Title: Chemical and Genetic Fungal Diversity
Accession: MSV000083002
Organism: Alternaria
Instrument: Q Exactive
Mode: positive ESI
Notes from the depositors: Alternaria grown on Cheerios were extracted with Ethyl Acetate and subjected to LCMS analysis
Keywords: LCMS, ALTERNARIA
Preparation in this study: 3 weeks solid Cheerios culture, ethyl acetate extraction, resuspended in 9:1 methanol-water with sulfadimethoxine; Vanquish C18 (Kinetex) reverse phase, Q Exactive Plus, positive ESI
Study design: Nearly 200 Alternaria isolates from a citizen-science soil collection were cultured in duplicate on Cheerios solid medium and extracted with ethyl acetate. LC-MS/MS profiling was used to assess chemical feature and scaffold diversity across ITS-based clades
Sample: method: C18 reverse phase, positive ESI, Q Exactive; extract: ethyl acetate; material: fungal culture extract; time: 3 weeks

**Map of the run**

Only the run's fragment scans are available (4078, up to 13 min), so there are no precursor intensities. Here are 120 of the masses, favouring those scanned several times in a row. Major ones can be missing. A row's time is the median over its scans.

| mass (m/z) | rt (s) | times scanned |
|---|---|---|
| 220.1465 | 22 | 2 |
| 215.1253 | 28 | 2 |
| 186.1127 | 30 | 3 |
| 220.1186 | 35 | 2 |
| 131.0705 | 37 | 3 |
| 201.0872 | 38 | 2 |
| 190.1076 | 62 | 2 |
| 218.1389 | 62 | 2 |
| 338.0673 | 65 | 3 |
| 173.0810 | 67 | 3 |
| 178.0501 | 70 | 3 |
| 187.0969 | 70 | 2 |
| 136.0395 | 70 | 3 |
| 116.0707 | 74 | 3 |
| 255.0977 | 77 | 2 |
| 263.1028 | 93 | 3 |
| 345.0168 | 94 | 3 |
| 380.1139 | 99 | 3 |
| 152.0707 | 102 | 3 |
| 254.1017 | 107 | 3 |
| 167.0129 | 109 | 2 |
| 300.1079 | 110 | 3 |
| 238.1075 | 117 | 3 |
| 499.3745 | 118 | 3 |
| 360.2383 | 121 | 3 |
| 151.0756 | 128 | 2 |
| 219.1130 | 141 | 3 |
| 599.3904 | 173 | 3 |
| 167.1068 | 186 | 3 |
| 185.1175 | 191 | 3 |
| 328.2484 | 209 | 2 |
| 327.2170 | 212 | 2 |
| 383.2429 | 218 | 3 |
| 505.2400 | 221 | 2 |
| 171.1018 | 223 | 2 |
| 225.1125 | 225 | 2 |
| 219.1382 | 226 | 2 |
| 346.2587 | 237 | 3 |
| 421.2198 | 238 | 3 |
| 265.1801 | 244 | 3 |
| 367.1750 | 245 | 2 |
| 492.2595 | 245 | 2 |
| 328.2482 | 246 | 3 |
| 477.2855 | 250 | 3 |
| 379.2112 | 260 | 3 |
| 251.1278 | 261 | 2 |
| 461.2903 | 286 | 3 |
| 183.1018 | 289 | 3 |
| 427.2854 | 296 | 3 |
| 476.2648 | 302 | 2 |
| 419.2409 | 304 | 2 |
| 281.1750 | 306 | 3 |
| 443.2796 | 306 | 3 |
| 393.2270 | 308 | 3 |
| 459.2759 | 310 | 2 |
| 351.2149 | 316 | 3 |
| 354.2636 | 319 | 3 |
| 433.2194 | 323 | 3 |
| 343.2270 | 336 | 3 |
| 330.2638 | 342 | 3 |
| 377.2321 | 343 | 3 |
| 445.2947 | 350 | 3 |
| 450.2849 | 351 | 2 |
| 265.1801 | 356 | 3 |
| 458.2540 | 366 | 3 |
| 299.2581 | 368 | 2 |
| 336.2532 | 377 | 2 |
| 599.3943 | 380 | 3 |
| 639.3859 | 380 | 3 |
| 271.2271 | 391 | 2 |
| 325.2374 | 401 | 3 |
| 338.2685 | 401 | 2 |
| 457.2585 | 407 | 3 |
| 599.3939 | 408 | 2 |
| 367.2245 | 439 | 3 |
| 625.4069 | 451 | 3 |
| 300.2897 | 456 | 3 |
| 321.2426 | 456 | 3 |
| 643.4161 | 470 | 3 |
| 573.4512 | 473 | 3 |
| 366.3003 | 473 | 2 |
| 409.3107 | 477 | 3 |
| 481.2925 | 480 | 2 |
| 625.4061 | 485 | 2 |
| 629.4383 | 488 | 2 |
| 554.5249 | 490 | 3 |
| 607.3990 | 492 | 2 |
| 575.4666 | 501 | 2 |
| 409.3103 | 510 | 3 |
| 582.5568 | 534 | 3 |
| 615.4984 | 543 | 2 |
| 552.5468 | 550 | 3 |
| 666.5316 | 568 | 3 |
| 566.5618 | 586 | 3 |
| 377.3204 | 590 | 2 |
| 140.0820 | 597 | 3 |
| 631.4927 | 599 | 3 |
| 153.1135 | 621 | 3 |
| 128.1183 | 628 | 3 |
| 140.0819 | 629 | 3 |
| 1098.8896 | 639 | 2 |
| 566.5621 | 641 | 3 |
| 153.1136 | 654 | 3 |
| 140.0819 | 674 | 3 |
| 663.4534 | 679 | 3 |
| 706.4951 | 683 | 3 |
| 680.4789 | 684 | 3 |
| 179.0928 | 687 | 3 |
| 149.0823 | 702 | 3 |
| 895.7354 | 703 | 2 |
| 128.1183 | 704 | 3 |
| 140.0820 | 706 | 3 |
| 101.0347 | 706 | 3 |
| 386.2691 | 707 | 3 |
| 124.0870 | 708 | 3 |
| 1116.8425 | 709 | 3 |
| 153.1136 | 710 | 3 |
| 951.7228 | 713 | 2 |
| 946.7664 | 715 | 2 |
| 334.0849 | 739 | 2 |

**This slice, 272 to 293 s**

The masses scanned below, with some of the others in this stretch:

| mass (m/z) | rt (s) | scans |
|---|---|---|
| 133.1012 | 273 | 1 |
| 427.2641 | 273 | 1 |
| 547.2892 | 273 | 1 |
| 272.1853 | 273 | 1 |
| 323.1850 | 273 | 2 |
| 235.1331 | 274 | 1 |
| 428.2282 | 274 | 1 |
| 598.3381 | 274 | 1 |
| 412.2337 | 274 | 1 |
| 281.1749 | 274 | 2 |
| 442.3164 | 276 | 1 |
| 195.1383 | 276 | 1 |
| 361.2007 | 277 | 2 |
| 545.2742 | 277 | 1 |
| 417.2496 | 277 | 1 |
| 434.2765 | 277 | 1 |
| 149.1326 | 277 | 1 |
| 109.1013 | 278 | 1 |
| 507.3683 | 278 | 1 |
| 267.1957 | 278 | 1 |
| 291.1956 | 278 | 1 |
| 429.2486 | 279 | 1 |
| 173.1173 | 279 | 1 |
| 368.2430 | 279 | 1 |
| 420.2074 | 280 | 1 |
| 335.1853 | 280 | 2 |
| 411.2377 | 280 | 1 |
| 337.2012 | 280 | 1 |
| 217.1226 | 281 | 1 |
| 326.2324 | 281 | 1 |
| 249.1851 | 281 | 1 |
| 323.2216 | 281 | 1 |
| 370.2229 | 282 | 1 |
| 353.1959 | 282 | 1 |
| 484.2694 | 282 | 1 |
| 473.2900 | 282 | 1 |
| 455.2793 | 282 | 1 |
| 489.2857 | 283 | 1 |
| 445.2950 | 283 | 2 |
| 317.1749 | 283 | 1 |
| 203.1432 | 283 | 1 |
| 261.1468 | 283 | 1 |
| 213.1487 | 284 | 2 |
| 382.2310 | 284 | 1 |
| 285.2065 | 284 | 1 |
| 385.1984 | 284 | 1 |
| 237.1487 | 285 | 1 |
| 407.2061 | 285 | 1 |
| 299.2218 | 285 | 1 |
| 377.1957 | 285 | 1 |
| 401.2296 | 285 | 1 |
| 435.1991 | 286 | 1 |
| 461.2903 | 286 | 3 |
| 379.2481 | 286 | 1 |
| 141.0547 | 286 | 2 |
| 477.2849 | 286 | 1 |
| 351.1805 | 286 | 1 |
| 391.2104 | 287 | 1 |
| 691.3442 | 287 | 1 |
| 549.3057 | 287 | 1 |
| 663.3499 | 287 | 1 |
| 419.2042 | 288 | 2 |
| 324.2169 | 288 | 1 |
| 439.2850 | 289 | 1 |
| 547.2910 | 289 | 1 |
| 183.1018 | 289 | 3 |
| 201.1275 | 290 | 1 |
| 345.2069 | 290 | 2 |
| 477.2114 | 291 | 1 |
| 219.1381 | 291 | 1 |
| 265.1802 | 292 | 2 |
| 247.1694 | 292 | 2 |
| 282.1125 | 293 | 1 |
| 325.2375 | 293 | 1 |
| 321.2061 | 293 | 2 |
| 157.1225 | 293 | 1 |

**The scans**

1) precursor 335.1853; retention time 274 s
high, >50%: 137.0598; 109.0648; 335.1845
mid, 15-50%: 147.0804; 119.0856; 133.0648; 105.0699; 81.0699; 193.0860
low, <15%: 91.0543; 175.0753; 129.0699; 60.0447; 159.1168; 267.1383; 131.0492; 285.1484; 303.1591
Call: Composition C19H27O5+; not identified further.
Assigned peaks:
335.1845 C19H27O5+ precursor
303.1591 C18H23O4+ (CH4O lost)
285.1484 C18H21O3+
267.1383 C18H19O2+
193.0860 C11H13O3+
175.0753 C11H11O2+
159.1168 C12H15+
147.0804 C10H11O+
137.0598 C8H9O2+
133.0648 C9H9O+
131.0492 C9H7O+
129.0699 C10H9+
119.0856 C9H11+
109.0648 C7H9O+
105.0699 C8H9+
91.0543 C7H7+
81.0699 C6H9+

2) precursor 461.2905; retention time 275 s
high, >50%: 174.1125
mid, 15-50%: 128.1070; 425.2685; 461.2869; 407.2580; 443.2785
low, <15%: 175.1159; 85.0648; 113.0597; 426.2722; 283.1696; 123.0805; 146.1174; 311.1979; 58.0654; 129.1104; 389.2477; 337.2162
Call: Composition C27H41O6+; not identified further. A better scan would help confirm this. Some main peaks are unassigned, so the spectrum may be mixed.

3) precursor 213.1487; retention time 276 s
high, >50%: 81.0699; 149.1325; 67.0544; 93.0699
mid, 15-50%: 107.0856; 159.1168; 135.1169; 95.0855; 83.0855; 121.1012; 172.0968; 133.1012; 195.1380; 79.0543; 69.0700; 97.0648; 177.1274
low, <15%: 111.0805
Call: Composition C12H21O3+; not identified further.
Assigned peaks:
195.1380 C12H19O2+ (H2O lost)
177.1274 C12H17O+ (2 H2O lost)
159.1168 C12H15+ (3 H2O lost)
149.1325 C11H17+ (CH2O2 + H2O lost)
135.1169 C10H15+ (C2H6O3 lost)
111.0805 C7H11O+
107.0856 C8H11+
97.0648 C6H9O+
95.0855 C7H11+
93.0699 C7H9+
83.0855 C6H11+
81.0699 C6H9+
79.0543 C6H7+
69.0700 C5H9+
67.0544 C5H7+

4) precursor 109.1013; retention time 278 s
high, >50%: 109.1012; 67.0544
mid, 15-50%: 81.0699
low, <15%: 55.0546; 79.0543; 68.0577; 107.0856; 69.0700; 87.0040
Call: Composition C8H13+; not identified further.
Assigned peaks:
109.1012 C8H13+ precursor
81.0699 C6H9+ (C2H4 lost)
79.0543 C6H7+ (C2H6 lost)
67.0544 C5H7+ (C3H6 lost)
55.0546 C4H7+ (C4H6 lost)

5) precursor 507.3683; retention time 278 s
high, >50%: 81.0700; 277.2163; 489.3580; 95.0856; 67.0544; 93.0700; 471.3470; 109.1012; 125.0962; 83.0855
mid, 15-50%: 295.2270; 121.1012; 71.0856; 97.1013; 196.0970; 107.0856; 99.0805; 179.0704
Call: Composition C30H51O6+; not identified further.
Assigned peaks:
489.3580 C30H49O5+ (H2O lost)
471.3470 C30H47O4+ (2 H2O lost)
295.2270 C18H31O3+
277.2163 C18H29O2+
179.0704 C10H11O3+
125.0962 C8H13O+
109.1012 C8H13+
107.0856 C8H11+
99.0805 C6H11O+
97.1013 C7H13+
95.0856 C7H11+
93.0700 C7H9+
83.0855 C6H11+
81.0700 C6H9+
71.0856 C5H11+
67.0544 C5H7+

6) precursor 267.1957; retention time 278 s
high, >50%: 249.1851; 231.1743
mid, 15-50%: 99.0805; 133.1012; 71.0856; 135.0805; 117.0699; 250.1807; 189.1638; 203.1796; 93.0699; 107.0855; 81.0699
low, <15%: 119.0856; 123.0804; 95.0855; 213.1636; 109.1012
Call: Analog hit: FA 18:2;O | [M+H]+ | delta -30.0470 | -C2H6. Ion C16H27O3+, neutral C16H26O3. The scaffold is a hypothesis.
Assigned peaks:
249.1851 C16H25O2+ (H2O lost)
231.1743 C16H23O+ (2 H2O lost)
213.1636 C16H21+ (3 H2O lost)
203.1796 C15H23+ (CH2O2 + H2O lost)
135.0805 C9H11O+
123.0804 C8H11O+
119.0856 C9H11+
117.0699 C9H9+
109.1012 C8H13+
107.0855 C8H11+
99.0805 C6H11O+
95.0855 C7H11+
93.0699 C7H9+
81.0699 C6H9+
71.0856 C5H11+

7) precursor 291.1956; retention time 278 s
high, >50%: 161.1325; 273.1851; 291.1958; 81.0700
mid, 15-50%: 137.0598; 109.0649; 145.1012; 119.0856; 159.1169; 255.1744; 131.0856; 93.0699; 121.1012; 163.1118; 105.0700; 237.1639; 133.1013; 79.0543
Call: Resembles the [M+H]+ spectrum of Trestolone (CC1C=C2CC(=O)CCC2C2CCC3(C)C(O)CCC3C12, m/z 289.2162); the precursor differs by +O -CH2. So [M+H]+ of C18H26O3. The formula is firmer than the structure.
Assigned peaks:
291.1958 C18H27O3+ precursor
273.1851 C18H25O2+ (H2O lost)
255.1744 C18H23O+ (2 H2O lost)
163.1118 C11H15O+
161.1325 C12H17+
159.1169 C12H15+
145.1012 C11H13+
131.0856 C10H11+
119.0856 C9H11+
109.0649 C7H9O+
105.0700 C8H9+
93.0699 C7H9+
81.0700 C6H9+
79.0543 C6H7+

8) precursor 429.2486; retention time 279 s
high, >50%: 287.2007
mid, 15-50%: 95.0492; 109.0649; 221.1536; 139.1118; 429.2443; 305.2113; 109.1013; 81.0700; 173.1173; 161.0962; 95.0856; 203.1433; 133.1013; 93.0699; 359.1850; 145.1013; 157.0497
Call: Composition C22H37O8+; not identified further.
Assigned peaks:
429.2443 C22H37O8+ precursor
359.1850 C21H27O5+
305.2113 C19H29O3+
287.2007 C19H27O2+
221.1536 C14H21O2+
203.1433 C14H19O+
173.1173 C9H17O3+
161.0962 C11H13O+
157.0497 C7H9O4+
145.1013 C11H13+
139.1118 C9H15O+
109.1013 C8H13+
109.0649 C7H9O+
95.0856 C7H11+
95.0492 C6H7O+
93.0699 C7H9+
81.0700 C6H9+

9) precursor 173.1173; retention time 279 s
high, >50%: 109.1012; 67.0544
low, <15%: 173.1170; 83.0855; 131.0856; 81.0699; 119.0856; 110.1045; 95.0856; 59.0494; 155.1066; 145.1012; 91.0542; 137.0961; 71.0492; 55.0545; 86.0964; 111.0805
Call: Composition C9H17O3+; not identified further.
Assigned peaks:
173.1170 C9H17O3+ precursor
155.1066 C9H15O2+ (H2O lost)
119.0856 C9H11+ (3 H2O lost)
109.1012 C8H13+ (CH2O2 + H2O lost)
95.0856 C7H11+ (C2H6O3 lost)
91.0542 C7H7+
83.0855 C6H11+ (C3H6O3 lost)
81.0699 C6H9+ (C3H8O3 lost)
67.0544 C5H7+
59.0494 C3H7O+

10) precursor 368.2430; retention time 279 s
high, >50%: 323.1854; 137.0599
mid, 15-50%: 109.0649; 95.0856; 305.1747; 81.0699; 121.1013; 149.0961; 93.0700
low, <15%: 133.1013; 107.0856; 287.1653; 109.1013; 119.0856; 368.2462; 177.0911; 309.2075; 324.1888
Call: Composition C20H34NO5+; not identified further.
Assigned peaks:
368.2462 C20H34NO5+ precursor
323.1854 C18H27O5+ (C2H7N lost)
305.1747 C18H25O4+
287.1653 C18H23O3+
177.0911 C11H13O2+
149.0961 C10H13O+
137.0599 C8H9O2+
119.0856 C9H11+
109.1013 C8H13+
109.0649 C7H9O+
107.0856 C8H11+
95.0856 C7H11+
93.0700 C7H9+
81.0699 C6H9+

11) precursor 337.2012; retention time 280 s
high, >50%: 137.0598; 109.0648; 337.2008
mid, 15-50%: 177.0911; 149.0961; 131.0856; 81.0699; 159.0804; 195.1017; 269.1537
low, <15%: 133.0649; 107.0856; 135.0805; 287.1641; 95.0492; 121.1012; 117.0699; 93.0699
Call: Composition C19H29O5+; not identified further.
Assigned peaks:
337.2008 C19H29O5+ precursor
287.1641 C18H23O3+
269.1537 C18H21O2+
195.1017 C11H15O3+
177.0911 C11H13O2+
159.0804 C11H11O+
149.0961 C10H13O+
137.0598 C8H9O2+
135.0805 C9H11O+
133.0649 C9H9O+
131.0856 C10H11+
117.0699 C9H9+
109.0648 C7H9O+
107.0856 C8H11+
95.0492 C6H7O+
93.0699 C7H9+
81.0699 C6H9+

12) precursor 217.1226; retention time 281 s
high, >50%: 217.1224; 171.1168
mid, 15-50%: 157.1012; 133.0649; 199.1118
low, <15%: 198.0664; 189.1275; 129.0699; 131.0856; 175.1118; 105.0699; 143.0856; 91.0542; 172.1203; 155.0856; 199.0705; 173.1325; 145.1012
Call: Composition C14H17O2+; not identified further.
Assigned peaks:
217.1224 C14H17O2+ precursor
199.1118 C14H15O+ (H2O lost)
189.1275 C13H17O+ (CO lost)
175.1118 C12H15O+ (C2H2O lost)
173.1325 C13H17+ (CO2 lost)
171.1168 C13H15+ (CH2O2 lost)
157.1012 C12H13+ (C2H4O2 lost)
155.0856 C12H11+ (C2H6O2 lost)
145.1012 C11H13+ (C3H4O2 lost)
143.0856 C11H11+ (C3H6O2 lost)
133.0649 C9H9O+ (C5H8O lost)
131.0856 C10H11+ (C4H6O2 lost)
129.0699 C10H9+ (C4H8O2 lost)
105.0699 C8H9+
91.0542 C7H7+

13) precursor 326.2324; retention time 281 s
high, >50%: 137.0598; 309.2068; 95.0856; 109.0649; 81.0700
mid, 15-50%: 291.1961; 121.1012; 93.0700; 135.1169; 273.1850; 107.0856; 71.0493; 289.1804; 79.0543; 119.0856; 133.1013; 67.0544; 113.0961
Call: Likely formula C18H28O4 ([M+NH4]+, ion C18H32NO4+).
Assigned peaks:
309.2068 C18H29O4+ (NH3 lost)
291.1961 C18H27O3+ (H2O + NH3 lost)
273.1850 C18H25O2+ (2 H2O + NH3 lost)
137.0598 C8H9O2+
135.1169 C10H15+
119.0856 C9H11+
113.0961 C7H13O+
109.0649 C7H9O+
107.0856 C8H11+
95.0856 C7H11+
93.0700 C7H9+
81.0700 C6H9+
79.0543 C6H7+
71.0493 C4H7O+
67.0544 C5H7+

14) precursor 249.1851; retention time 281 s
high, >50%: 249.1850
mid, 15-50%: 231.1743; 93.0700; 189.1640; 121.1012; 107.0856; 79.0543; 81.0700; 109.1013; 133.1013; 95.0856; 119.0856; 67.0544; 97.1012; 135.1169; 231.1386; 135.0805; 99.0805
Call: Elutes with scan 6, and together they fit one molecule, C16H26O3, as [M+H]+ there and [M+H-H2O]+ here. The ion is then C16H25O2+.
Assigned peaks:
249.1850 C16H25O2+ precursor
231.1743 C16H23O+ (H2O lost)
189.1640 C14H21+ (C2H4O2 lost)
135.1169 C10H15+
135.0805 C9H11O+
119.0856 C9H11+
109.1013 C8H13+
107.0856 C8H11+
99.0805 C6H11O+
97.1012 C7H13+
95.0856 C7H11+
93.0700 C7H9+
81.0700 C6H9+
79.0543 C6H7+
67.0544 C5H7+

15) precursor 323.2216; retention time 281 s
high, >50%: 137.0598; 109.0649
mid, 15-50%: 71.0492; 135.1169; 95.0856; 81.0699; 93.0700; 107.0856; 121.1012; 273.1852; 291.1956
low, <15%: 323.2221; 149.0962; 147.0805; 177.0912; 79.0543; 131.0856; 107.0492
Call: Composition C19H31O4+; not identified further.
Assigned peaks:
323.2221 C19H31O4+ precursor
291.1956 C18H27O3+ (CH4O lost)
273.1852 C18H25O2+
177.0912 C11H13O2+
149.0962 C10H13O+
147.0805 C10H11O+
137.0598 C8H9O2+
135.1169 C10H15+
131.0856 C10H11+
109.0649 C7H9O+
107.0856 C8H11+
107.0492 C7H7O+
95.0856 C7H11+
93.0700 C7H9+
81.0699 C6H9+
79.0543 C6H7+
71.0492 C4H7O+

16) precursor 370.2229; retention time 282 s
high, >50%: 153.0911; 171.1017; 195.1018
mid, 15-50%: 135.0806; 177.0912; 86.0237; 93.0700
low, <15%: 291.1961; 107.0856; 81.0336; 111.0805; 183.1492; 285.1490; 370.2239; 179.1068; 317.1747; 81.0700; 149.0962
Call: Ion formula probably C19H32NO6+.
Assigned peaks:
370.2239 C19H32NO6+ precursor
317.1747 C19H25O4+ (2 H2O + NH3 lost)
291.1961 C18H27O3+ (CH5NO3 lost)
285.1490 C18H21O3+
195.1018 C11H15O3+
179.1068 C11H15O2+
177.0912 C11H13O2+
171.1017 C9H15O3+
153.0911 C9H13O2+
149.0962 C10H13O+
135.0806 C9H11O+
111.0805 C7H11O+
107.0856 C8H11+
93.0700 C7H9+
86.0237 C3H4NO2+
81.0700 C6H9+
81.0336 C5H5O+

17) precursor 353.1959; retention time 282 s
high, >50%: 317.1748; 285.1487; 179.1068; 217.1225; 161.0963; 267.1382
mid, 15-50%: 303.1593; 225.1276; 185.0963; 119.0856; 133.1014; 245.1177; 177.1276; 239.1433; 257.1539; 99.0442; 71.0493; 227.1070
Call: Composition C19H29O6+; not identified further.
Assigned peaks:
317.1748 C19H25O4+ (2 H2O lost)
303.1593 C18H23O4+
285.1487 C18H21O3+
267.1382 C18H19O2+
257.1539 C17H21O2+
239.1433 C17H19O+
225.1276 C16H17O+
217.1225 C14H17O2+
185.0963 C13H13O+
179.1068 C11H15O2+
177.1276 C12H17O+
161.0963 C11H13O+
119.0856 C9H11+
99.0442 C5H7O2+
71.0493 C4H7O+

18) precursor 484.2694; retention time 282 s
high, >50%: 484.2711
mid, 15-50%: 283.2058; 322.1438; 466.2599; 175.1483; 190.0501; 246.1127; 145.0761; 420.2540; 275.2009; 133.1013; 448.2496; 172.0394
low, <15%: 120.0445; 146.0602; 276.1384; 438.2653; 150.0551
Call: Composition C28H38NO6+; not identified further.
Assigned peaks:
484.2711 C28H38NO6+ precursor
466.2599 C28H36NO5+ (H2O lost)
448.2496 C28H34NO4+ (2 H2O lost)
438.2653 C27H36NO4+ (CH2O2 lost)
420.2540 C27H34NO3+ (CH2O2 + H2O lost)
322.1438 C20H20NO3+
283.2058 C20H27O+
276.1384 C19H18NO+
275.2009 C18H27O2+
246.1127 C14H16NO3+
190.0501 C10H8NO3+
175.1483 C13H19+
172.0394 C10H6NO2+
150.0551 C8H8NO2+
146.0602 C9H8NO+
120.0445 C7H6NO+

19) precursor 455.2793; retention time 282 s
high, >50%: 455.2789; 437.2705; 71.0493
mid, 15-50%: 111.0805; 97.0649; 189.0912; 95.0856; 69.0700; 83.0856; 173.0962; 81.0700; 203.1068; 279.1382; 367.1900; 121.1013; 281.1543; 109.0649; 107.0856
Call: Composition C28H39O5+; not identified further.
Assigned peaks:
455.2789 C28H39O5+ precursor
437.2705 C28H37O4+ (H2O lost)
367.1900 C23H27O4+ (C5H12O lost)
281.1543 C19H21O2+
279.1382 C19H19O2+
203.1068 C13H15O2+
189.0912 C12H13O2+
173.0962 C12H13O+
111.0805 C7H11O+
109.0649 C7H9O+
107.0856 C8H11+
97.0649 C6H9O+
95.0856 C7H11+
83.0856 C6H11+
81.0700 C6H9+
71.0493 C4H7O+
69.0700 C5H9+

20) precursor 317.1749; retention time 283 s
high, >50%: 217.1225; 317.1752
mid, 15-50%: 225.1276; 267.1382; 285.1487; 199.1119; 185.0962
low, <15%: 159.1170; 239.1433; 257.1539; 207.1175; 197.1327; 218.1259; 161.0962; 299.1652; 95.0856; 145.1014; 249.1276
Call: Composition C19H25O4+; not identified further.
Assigned peaks:
317.1752 C19H25O4+ precursor
299.1652 C19H23O3+ (H2O lost)
285.1487 C18H21O3+ (CH4O lost)
267.1382 C18H19O2+
257.1539 C17H21O2+ (C2H4O2 lost)
249.1276 C18H17O+
239.1433 C17H19O+ (C2H6O3 lost)
225.1276 C16H17O+ (C3H8O3 lost)
217.1225 C14H17O2+
207.1175 C16H15+
199.1119 C14H15O+
197.1327 C15H17+
185.0962 C13H13O+
161.0962 C11H13O+
159.1170 C12H15+
145.1014 C11H13+
95.0856 C7H11+

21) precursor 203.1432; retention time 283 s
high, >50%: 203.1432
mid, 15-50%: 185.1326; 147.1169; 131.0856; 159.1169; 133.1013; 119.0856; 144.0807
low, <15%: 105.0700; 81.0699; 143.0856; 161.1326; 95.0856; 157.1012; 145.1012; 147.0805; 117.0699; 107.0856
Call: Composition C14H19O+; not identified further.
Assigned peaks:
203.1432 C14H19O+ precursor
185.1326 C14H17+ (H2O lost)
161.1326 C12H17+ (C2H2O lost)
159.1169 C12H15+ (C2H4O lost)
157.1012 C12H13+ (C2H6O lost)
147.1169 C11H15+ (C3H4O lost)
147.0805 C10H11O+ (C4H8 lost)
145.1012 C11H13+ (C3H6O lost)
143.0856 C11H11+ (C3H8O lost)
131.0856 C10H11+ (C4H8O lost)
119.0856 C9H11+ (C5H8O lost)
117.0699 C9H9+ (C5H10O lost)
107.0856 C8H11+ (C6H8O lost)
105.0700 C8H9+ (C6H10O lost)
95.0856 C7H11+
81.0699 C6H9+

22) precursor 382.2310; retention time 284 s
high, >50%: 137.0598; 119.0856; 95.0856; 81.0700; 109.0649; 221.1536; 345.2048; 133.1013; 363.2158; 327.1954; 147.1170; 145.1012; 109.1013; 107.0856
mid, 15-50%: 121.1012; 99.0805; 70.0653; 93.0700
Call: Tentative formulas, best first: C17H33N3NaO5+, score 0.14. Low-mass fragments fit 147.1170 C11H15+, 145.1012 C11H13+, 137.0598 C8H9O2+, 119.0856 C9H11+, 109.1013 C8H13+, 109.0649 C7H9O+, 107.0856 C8H11+, 99.0805 C6H11O+, 95.0856 C7H11+, 93.0700 C7H9+, 81.0700 C6H9+, 70.0653 C4H8N+.

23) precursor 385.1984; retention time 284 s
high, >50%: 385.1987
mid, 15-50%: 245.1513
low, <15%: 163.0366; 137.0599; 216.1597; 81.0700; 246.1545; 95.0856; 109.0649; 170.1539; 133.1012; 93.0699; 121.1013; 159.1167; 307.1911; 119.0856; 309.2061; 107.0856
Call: Likely formula C21H30O5 ([M+Na]+, ion C21H30NaO5+).
Assigned peaks:
385.1987 C21H30NaO5+ precursor
309.2061 C18H29O4+ (C3HNaO lost)
307.1911 C18H27O4+ (C3H3NaO lost)
245.1513 C14H22NaO2+
163.0366 C7H8NaO3+
159.1167 C12H15+
137.0599 C8H9O2+
119.0856 C9H11+
109.0649 C7H9O+
107.0856 C8H11+
95.0856 C7H11+
93.0699 C7H9+
81.0700 C6H9+

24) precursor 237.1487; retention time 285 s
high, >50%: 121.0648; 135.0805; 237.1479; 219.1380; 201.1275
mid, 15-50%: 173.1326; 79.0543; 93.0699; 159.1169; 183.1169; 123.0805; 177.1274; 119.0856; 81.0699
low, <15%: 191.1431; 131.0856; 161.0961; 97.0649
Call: Composition C14H21O3+; not identified further.
Assigned peaks:
237.1479 C14H21O3+ precursor
219.1380 C14H19O2+ (H2O lost)
201.1275 C14H17O+ (2 H2O lost)
191.1431 C13H19O+ (CH2O2 lost)
183.1169 C14H15+ (3 H2O lost)
177.1274 C12H17O+ (C2H4O2 lost)
173.1326 C13H17+ (CH2O2 + H2O lost)
161.0961 C11H13O+ (C3H8O2 lost)
159.1169 C12H15+ (C2H6O3 lost)
135.0805 C9H11O+
131.0856 C10H11+
123.0805 C8H11O+
121.0648 C8H9O+
119.0856 C9H11+
97.0649 C6H9O+
93.0699 C7H9+
81.0699 C6H9+
79.0543 C6H7+

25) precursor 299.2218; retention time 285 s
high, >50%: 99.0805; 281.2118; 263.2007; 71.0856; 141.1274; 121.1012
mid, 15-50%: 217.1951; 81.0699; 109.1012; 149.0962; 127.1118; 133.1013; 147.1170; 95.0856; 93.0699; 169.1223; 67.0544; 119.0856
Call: Level 3: related to FA 18:2;O, with +O -CH2 (+1.9793 Da). Formula C17H30O4, [M+H]+. The link is tentative.
Assigned peaks:
281.2118 C17H29O3+ (H2O lost)
263.2007 C17H27O2+ (2 H2O lost)
169.1223 C10H17O2+
149.0962 C10H13O+
147.1170 C11H15+
127.1118 C8H15O+
119.0856 C9H11+
109.1012 C8H13+
99.0805 C6H11O+
95.0856 C7H11+
93.0699 C7H9+
81.0699 C6H9+
71.0856 C5H11+
67.0544 C5H7+

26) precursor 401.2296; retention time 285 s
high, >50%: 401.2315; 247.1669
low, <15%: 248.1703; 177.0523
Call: Likely formula C22H34O5 ([M+Na]+, ion C22H34NaO5+). Likely class: Prenol lipids.
Candidates for C22H34O5 [M+Na]+, with the chance of each:
Tricycloalternarene 7b, COC1CCC2=C(CC3C(C(C)CCC(O)C(C)(C)O)=CCC3(C)O2)C1=O, p=9%
Tricycloalternarene 7a, COC1CCC(=O)C2=C1OC1(C)CC=C(C(C)CCC(O)C(C)(C)O)C1C2, p=7%
other, p=84%
Assigned peaks:
401.2315 C22H34NaO5+ precursor
247.1669 C14H24NaO2+
177.0523 C8H10NaO3+

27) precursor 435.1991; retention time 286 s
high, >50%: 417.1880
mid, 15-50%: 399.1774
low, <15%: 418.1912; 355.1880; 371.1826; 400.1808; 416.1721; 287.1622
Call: Likely formula C21H32O8 ([M+Na]+, ion C21H32NaO8+).
Assigned peaks:
417.1880 C21H30NaO7+ (H2O lost)
371.1826 C20H28NaO5+ (CH2O2 + H2O lost)
355.1880 C20H28NaO4+ (CH4O4 lost)

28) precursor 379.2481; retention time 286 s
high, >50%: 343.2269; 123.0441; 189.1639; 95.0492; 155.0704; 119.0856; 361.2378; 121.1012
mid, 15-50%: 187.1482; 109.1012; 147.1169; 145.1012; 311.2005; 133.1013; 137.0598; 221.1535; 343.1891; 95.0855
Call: Comes out with scan 26, and the two masses fit one molecule, C22H34O5, as [M+Na]+ there and [M+H]+ here. The ion is then C22H35O5+.
Assigned peaks:
361.2378 C22H33O4+ (H2O lost)
343.2269 C22H31O3+ (2 H2O lost)
311.2005 C21H27O2+
221.1535 C14H21O2+
189.1639 C14H21+
187.1482 C14H19+
155.0704 C8H11O3+
147.1169 C11H15+
145.1012 C11H13+
137.0598 C8H9O2+
123.0441 C7H7O2+
119.0856 C9H11+
109.1012 C8H13+
95.0855 C7H11+
95.0492 C6H7O+

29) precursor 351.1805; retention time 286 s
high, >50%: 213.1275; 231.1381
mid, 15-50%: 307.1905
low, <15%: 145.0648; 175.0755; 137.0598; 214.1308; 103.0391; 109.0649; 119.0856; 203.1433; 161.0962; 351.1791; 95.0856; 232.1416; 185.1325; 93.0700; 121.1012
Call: Likely formula C19H26O6 ([M+H]+, ion C19H27O6+).
Assigned peaks:
351.1791 C19H27O6+ precursor
307.1905 C18H27O4+ (CO2 lost)
231.1381 C15H19O2+
213.1275 C15H17O+
203.1433 C14H19O+
185.1325 C14H17+
175.0755 C11H11O2+
161.0962 C11H13O+
145.0648 C10H9O+
137.0598 C8H9O2+
119.0856 C9H11+
109.0649 C7H9O+
103.0391 C4H7O3+
95.0856 C7H11+
93.0700 C7H9+

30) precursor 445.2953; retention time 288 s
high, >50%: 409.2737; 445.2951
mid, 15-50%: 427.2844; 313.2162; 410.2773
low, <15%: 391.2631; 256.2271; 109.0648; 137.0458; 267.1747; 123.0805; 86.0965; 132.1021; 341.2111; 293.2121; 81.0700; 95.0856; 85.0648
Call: Likely formula C27H40O5 ([M+H]+, ion C27H41O5+).
Assigned peaks:
445.2951 C27H41O5+ precursor
427.2844 C27H39O4+ (H2O lost)
409.2737 C27H37O3+ (2 H2O lost)
391.2631 C27H35O2+ (3 H2O lost)
341.2111 C22H29O3+
313.2162 C21H29O2+
293.2121 C18H29O3+
267.1747 C19H23O+
123.0805 C8H11O+
109.0648 C7H9O+
95.0856 C7H11+
85.0648 C5H9O+
81.0700 C6H9+

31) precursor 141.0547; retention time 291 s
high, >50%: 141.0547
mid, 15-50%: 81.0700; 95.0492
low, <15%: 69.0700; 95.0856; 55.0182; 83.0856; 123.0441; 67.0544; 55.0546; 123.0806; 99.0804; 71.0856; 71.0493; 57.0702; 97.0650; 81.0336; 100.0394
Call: Composition C7H9O3+; not identified further.
Assigned peaks:
141.0547 C7H9O3+ precursor
123.0441 C7H7O2+ (H2O lost)
97.0650 C6H9O+ (CO2 lost)
95.0492 C6H7O+ (CH2O2 lost)
81.0336 C5H5O+ (C2H4O2 lost)
71.0493 C4H7O+ (C3H2O2 lost)
69.0700 C5H9+ (C2O3 lost)
67.0544 C5H7+ (C2H2O3 lost)
57.0702 C4H9+ (C3O3 lost)
55.0546 C4H7+ (C3H2O3 lost)
55.0182 C3H3O+ (C4H6O2 lost)

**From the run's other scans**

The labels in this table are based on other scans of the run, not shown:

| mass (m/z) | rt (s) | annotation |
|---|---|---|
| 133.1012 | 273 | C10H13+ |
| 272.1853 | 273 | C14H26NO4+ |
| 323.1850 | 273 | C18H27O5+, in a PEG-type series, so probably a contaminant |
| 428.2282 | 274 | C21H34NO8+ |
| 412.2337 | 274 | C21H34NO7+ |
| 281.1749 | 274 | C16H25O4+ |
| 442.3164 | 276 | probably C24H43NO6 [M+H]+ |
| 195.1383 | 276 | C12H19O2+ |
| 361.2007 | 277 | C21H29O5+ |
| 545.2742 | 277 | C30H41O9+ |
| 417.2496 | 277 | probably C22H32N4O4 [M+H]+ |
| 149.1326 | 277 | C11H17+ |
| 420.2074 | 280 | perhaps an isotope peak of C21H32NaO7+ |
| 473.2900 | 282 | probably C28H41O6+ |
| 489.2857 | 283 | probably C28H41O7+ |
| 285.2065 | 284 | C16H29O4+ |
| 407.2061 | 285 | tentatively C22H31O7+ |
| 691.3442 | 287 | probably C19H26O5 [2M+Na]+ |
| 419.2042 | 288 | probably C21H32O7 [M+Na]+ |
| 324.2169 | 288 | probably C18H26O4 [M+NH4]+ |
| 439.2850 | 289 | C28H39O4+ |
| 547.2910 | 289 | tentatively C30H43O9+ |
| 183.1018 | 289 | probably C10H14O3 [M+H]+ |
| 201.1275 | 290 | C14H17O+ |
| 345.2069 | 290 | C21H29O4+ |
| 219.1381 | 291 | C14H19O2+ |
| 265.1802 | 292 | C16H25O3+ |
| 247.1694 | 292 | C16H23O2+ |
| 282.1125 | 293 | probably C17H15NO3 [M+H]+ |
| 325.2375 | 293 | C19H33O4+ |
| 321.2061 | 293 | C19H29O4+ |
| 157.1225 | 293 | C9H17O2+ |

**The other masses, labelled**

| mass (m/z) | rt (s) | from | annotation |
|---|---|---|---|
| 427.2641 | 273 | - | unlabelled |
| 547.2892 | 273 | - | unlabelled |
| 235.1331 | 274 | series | probably an ethoxylated polymer, one of a series 44.026 Da apart in neutral mass |
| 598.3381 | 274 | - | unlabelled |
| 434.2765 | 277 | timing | probably [M+NH4]+ of the molecule that gives 417.2496 (C22H32N4O4) |
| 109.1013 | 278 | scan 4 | C8H13+ |
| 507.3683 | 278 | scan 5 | C30H51O6+ |
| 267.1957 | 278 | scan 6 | probably C16H26O3 [M+H]+ |
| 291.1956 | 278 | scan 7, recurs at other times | probably C18H26O3 [M+H]+ (perhaps background, or a peak's tail) |
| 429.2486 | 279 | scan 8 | C22H37O8+ |
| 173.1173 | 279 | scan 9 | C9H17O3+ |
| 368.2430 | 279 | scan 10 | C20H34NO5+ |
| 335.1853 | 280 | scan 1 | C19H27O5+ |
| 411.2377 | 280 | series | probably an ethoxylated polymer, one of a series 44.026 Da apart in neutral mass |
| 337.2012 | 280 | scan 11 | C19H29O5+ |
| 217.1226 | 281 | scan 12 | C14H17O2+ |
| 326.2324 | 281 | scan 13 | probably C18H28O4 [M+NH4]+ |
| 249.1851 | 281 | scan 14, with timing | probably [M+H-H2O]+ of the molecule that gives 267.1957 (C16H26O3) |
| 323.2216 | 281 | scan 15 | C19H31O4+ |
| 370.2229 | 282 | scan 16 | tentatively C19H32NO6+ |
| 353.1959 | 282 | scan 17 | C19H29O6+ |
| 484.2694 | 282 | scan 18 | C28H38NO6+ |
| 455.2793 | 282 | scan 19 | C28H39O5+ |
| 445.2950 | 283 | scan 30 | probably C27H40O5 [M+H]+ |
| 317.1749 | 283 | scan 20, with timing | probably [M+H-H2O]+ of the molecule that gives 691.3442 (C19H26O5) |
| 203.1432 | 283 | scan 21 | C14H19O+ |
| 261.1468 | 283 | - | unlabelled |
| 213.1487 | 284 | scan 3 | C12H21O3+ |
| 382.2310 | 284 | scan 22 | unlabelled |
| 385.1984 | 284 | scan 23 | probably C21H30O5 [M+Na]+ |
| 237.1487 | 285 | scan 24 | C14H21O3+ |
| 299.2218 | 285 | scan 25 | probably C17H30O4 [M+H]+ |
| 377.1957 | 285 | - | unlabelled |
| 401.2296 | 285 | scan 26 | probably C22H34O5 [M+Na]+ |
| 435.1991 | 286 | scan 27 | probably C21H32O8 [M+Na]+ |
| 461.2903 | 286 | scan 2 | probably C27H41O6+ (the spectrum may be mixed) |
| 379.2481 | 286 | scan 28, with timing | probably [M+H]+ of the molecule that gives 401.2296 (C22H34O5) |
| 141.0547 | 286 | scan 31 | C7H9O3+ |
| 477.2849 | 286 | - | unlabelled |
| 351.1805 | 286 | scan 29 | probably C19H26O6 [M+H]+ |
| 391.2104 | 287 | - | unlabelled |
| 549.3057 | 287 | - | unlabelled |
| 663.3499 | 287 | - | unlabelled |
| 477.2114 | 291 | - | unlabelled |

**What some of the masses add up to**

- At 277 s, 2 masses probably come from one molecule, C22H32N4O4: 417.2496 [M+H]+ and 434.2765 [M+NH4]+.
- At 278 s, 2 masses probably come from one molecule, C16H26O3: 267.1957 [M+H]+ and 249.1851 [M+H-H2O]+.
- At 285 s, 2 masses probably come from one molecule, C22H34O5: 401.2296 [M+Na]+ and 379.2481 [M+H]+.
- At 287 s, 2 masses probably come from one molecule, C19H26O5: 691.3442 [2M+Na]+ and 317.1749 [M+H-H2O]+.